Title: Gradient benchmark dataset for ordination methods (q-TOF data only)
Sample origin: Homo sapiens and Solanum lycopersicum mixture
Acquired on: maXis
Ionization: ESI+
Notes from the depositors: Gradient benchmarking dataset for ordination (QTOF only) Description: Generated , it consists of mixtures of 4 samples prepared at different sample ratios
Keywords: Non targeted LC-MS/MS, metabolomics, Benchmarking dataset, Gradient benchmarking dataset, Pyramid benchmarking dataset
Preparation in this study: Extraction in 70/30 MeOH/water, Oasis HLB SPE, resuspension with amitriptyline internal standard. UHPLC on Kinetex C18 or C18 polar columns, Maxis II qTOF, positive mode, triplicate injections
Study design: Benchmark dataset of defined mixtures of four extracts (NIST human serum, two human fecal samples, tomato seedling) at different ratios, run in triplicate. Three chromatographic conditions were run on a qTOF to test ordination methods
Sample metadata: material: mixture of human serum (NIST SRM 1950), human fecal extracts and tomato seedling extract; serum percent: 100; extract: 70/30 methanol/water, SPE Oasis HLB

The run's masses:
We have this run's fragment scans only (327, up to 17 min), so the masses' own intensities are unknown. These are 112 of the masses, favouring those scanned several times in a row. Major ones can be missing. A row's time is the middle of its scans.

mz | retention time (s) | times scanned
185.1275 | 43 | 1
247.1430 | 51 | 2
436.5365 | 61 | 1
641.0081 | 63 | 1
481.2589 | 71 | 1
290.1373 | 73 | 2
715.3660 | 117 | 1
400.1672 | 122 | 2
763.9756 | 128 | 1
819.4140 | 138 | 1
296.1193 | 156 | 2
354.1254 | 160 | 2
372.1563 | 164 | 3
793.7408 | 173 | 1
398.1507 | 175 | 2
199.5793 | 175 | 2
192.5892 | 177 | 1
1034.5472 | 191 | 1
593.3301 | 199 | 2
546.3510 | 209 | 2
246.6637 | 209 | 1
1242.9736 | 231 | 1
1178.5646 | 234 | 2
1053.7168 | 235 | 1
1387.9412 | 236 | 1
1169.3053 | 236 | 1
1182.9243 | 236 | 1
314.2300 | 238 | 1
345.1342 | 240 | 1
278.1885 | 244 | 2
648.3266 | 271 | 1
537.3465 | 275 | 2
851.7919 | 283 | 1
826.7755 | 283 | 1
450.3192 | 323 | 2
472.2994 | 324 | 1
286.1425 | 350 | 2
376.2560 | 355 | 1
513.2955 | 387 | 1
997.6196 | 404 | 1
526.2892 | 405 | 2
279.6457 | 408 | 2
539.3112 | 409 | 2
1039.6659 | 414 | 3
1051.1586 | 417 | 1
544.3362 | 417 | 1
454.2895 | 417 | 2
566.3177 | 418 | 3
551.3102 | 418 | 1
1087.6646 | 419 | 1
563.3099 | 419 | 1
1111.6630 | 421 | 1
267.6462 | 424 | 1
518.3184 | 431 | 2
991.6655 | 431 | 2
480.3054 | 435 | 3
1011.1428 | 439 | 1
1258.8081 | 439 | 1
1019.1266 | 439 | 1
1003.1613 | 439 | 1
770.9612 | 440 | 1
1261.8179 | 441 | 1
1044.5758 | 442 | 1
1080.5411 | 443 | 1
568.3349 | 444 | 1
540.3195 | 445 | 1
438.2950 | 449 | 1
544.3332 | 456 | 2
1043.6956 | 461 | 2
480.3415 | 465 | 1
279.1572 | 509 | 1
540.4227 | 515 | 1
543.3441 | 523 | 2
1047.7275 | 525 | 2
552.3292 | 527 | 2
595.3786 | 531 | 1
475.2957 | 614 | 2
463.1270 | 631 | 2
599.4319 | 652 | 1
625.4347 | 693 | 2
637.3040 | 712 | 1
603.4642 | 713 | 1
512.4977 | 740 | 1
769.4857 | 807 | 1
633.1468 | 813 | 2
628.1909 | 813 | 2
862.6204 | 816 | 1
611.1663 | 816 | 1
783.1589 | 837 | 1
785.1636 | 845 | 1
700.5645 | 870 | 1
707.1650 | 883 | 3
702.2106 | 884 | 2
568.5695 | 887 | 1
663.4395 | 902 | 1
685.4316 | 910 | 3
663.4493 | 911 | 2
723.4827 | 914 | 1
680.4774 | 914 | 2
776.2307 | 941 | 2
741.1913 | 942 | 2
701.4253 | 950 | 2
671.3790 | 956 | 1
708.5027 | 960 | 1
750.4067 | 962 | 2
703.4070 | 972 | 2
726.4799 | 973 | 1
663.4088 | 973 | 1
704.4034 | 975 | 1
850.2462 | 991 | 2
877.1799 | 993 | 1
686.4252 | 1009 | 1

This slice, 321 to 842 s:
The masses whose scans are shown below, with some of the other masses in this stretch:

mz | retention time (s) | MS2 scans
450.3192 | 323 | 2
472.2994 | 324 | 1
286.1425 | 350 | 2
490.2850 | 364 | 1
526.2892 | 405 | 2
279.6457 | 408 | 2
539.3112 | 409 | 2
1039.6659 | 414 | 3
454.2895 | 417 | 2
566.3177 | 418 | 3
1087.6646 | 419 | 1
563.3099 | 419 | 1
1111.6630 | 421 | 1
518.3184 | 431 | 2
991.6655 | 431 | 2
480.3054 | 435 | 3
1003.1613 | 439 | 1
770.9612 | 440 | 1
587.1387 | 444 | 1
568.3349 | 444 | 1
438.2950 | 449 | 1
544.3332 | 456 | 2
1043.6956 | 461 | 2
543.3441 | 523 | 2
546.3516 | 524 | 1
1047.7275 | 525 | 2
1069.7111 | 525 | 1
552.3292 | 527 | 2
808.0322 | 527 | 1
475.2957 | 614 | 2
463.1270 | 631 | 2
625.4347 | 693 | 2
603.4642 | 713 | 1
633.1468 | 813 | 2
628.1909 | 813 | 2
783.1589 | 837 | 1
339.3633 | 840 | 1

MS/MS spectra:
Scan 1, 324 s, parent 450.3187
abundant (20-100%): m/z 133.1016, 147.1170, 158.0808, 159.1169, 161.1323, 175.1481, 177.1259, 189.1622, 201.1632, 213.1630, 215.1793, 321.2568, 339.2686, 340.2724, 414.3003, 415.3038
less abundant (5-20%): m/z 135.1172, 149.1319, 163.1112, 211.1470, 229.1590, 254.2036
[M+H]+ of C26H43NO5: Glycoursodeoxycholic acid, CC(CCC(=O)NCC(=O)O)C1CCC2C3C(O)CC4CC(O)CCC4(C)C3CCC12C, or an isomer much like it. Likely class: Steroids and steroid derivatives.
Structure candidates for C26H43NO5 [M+H]+, most likely first: Glycoursodeoxycholic acid, CC(CCC(=O)NCC(=O)O)C1CCC2C3C(O)CC4CC(O)CCC4(C)C3CCC12C (46%); glycodeoxycholic acid, CC(CCC(=O)NCC(=O)O)C1CCC2C3CCC4CC(O)CCC4(C)C3CC(O)C12C (3%); something else (51%)
Assigned peaks: 133.1016 = C10H13+; 135.1172 = C10H15+; 147.1170 = C11H15+; 149.1319 = C11H17+; 158.0808 = C7H12NO3+; 159.1169 = C12H15+; 161.1323 = C12H17+; 163.1112 = C11H15O+; 175.1481 = C13H19+; 177.1259 = C12H17O+; 189.1622 = C14H21+; 201.1632 = C15H21+; 211.1470 = C16H19+; 213.1630 = C16H21+; 215.1793 = C16H23+; 321.2568 = C24H33+; 414.3003 = C26H40NO3+

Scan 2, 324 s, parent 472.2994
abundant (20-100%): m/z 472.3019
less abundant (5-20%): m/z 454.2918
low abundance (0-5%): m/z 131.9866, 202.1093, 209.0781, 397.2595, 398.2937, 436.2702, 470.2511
Elutes with scan 1, and together they fit one molecule, C26H43NO5, as [M+H]+ there and [M+Na]+ here. Tentatively Glycoursodeoxycholic acid, CC(CCC(=O)NCC(=O)O)C1CCC2C3C(O)CC4CC(O)CCC4(C)C3CCC12C or a related isomer (C26H43NO5, [M+Na]+).

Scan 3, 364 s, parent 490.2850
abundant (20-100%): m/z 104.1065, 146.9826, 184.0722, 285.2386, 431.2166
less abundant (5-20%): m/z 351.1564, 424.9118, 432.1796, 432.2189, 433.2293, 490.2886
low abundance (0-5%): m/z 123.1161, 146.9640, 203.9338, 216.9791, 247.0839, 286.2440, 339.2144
A weak lead: LPC 14:0, C22H46NO7P, [M+Na]+.
Assigned peaks: 104.1065 = C5H14NO+; 123.1161 = C9H15+; 351.1564 = C15H28O7P+; 431.2166 = C19H37NaO7P+; 490.2886 = precursor

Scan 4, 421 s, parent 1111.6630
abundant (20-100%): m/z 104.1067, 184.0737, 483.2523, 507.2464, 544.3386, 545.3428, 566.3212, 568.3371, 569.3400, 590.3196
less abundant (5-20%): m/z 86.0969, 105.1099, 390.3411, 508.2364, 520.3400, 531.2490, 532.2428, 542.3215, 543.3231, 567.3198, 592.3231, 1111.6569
Small ions: 104.1067 C5H14NO+. Often a marker: 104.1067 (choline); isomers are possible. Formula: undetermined. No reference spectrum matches.

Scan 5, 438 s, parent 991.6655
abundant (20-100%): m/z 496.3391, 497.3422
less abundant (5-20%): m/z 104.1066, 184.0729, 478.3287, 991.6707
Composition C48H101N2O14P2+; not identified further. Likely class: Glycerophospholipids.
Assigned peaks: 104.1066 = C5H14NO+; 184.0729 = C5H15NO4P+; 991.6707 = precursor

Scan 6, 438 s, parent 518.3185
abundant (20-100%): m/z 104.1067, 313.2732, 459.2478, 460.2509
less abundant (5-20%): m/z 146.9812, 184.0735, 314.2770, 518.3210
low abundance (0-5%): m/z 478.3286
Level 3: C24H50NO7P | [M+Na]+ | LPC 16:0 or isomer. Belongs to lysophosphatidylcholine.
Assigned peaks: 104.1067 = C5H14NO+; 146.9812 = C2H5NaO4P+; 313.2732 = C19H37O3+; 459.2478 = C21H41NaO7P+; 518.3210 = precursor

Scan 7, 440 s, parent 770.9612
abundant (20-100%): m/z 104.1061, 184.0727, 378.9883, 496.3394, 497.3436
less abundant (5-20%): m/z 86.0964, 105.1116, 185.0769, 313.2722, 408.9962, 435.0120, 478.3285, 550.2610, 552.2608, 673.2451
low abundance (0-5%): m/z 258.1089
Small ions: 104.1061 C5H14NO+, 86.0964 C5H12N+. Often a marker: 104.1061 (choline); isomers are possible. Formula: undetermined. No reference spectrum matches.

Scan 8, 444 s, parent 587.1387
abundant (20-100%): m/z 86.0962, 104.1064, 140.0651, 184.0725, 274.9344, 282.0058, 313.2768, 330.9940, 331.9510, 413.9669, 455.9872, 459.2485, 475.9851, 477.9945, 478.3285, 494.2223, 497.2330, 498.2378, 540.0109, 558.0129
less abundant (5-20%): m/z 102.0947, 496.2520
Small ions: 104.1064 C5H14NO+, 86.0962 C5H12N+. Often a marker: 104.1064 (choline); isomers are possible. Formula: undetermined. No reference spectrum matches.

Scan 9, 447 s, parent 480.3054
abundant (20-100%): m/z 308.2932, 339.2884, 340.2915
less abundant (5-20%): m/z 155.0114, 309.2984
[M+H]+ of LPE 18:1, C23H46NO7P (rule-based lipid annotation).
Assigned peaks: 308.2932 = C20H38NO+; 339.2884 = C21H39O3+

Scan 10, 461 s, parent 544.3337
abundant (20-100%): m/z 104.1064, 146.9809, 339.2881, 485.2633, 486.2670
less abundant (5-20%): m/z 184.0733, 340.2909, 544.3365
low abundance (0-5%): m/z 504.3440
[M+Na]+ of C26H52NO7P. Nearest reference: LPC 18:1; the fit is partial. Compound class: lysophosphatidylcholine.
Assigned peaks: 104.1064 = C5H14NO+; 146.9809 = C2H5NaO4P+; 339.2881 = C21H39O3+; 485.2633 = C23H43NaO7P+; 544.3365 = precursor

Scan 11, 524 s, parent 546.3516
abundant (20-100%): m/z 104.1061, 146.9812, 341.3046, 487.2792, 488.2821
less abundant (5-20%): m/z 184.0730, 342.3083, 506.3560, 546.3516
[M+Na]+ of C26H54NO7P. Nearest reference: LPC 18:0; the fit is partial. Belongs to lysophosphatidylcholine.
Assigned peaks: 104.1061 = C5H14NO+; 146.9812 = C2H5NaO4P+; 341.3046 = C21H41O3+; 487.2792 = C23H45NaO7P+; 546.3516 = precursor

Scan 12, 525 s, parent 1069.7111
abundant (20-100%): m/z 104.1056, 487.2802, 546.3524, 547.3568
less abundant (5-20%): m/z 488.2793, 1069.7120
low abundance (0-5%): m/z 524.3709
Elutes with scan 11, and together they fit one molecule, C26H54NO7P, as [M+Na]+ there and [2M+Na]+ here. The ion is then C52H108N2NaO14P2+.

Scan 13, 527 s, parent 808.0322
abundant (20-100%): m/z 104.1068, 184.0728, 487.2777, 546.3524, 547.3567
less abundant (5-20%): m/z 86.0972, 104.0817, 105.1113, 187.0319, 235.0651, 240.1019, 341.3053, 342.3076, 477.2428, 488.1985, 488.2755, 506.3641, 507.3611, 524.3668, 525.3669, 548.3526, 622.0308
Small ions: 104.1068 C5H14NO+, 104.0817 C3H10N3O+. Often a marker: 104.1068 (choline); isomers are possible. Formula: undetermined. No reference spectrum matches.

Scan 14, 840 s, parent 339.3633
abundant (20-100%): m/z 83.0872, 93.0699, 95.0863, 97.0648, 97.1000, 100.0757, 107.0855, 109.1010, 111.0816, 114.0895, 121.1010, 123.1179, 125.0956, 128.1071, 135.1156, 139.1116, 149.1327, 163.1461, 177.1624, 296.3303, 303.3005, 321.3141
Small ions: 139.1116 C9H15O+, 128.1071 C7H14NO+, 125.0956 C8H13O+, 121.1010 C9H13+, 109.1010 C8H13+, 107.0855 C8H11+, 100.0757 C5H10NO+, 97.0648 C6H9O+, 93.0699 C7H9+. Formula: undetermined. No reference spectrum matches.

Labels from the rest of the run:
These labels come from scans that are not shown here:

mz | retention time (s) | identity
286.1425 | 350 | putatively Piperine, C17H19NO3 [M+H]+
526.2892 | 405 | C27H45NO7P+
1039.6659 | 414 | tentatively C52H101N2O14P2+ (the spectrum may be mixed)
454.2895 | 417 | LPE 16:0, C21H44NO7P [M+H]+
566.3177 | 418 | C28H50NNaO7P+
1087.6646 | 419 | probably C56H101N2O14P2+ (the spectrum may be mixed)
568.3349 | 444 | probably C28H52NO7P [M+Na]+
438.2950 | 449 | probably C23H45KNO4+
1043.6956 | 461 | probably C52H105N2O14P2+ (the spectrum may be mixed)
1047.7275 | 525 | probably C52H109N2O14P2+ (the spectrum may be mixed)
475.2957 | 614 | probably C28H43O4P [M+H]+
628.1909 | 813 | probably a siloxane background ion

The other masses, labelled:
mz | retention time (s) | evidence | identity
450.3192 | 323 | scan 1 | Glycoursodeoxycholic acid or an isomer, C26H43NO5 [M+H]+
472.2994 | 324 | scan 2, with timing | probably [M+Na]+ of the molecule that gives 450.3192 (Glycoursodeoxycholic acid or an isomer)
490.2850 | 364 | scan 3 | tentatively LPC 14:0, C22H46NO7P [M+Na]+
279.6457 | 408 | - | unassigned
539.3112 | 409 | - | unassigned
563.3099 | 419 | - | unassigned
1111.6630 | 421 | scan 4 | unassigned
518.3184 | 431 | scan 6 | tentatively LPC 16:0 or an isomer, C24H50NO7P [M+Na]+
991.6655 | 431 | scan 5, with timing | probably [2M+H]+ of the molecule that gives 518.3184 (tentatively LPC 16:0 or an isomer)
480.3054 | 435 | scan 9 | LPE 18:1, C23H46NO7P [M+H]+
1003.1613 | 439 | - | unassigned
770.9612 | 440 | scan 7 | unassigned
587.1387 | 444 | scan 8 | unassigned
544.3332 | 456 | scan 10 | tentatively LPC 18:1 or an isomer, C26H52NO7P [M+Na]+
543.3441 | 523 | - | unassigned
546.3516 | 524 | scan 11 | tentatively LPC 18:0 or an isomer, C26H54NO7P [M+Na]+
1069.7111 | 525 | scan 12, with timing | probably [2M+Na]+ of the molecule that gives 546.3516 (tentatively LPC 18:0 or an isomer)
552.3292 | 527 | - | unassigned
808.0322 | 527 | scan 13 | unassigned
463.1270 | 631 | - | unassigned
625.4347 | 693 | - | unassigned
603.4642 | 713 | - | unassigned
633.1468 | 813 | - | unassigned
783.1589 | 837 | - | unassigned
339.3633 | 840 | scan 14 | unassigned

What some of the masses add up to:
- At 323 s, 2 masses probably come from one molecule, Glycoursodeoxycholic acid or an isomer (C26H43NO5): 450.3192 [M+H]+ and 472.2994 [M+Na]+.
- At 431 s, 2 masses probably come from one molecule, tentatively LPC 16:0 or an isomer (C24H50NO7P): 518.3184 [M+Na]+ and 991.6655 [2M+H]+.
- At 524 s, 2 masses probably come from one molecule, tentatively LPC 18:0 or an isomer (C26H54NO7P): 546.3516 [M+Na]+ and 1069.7111 [2M+Na]+.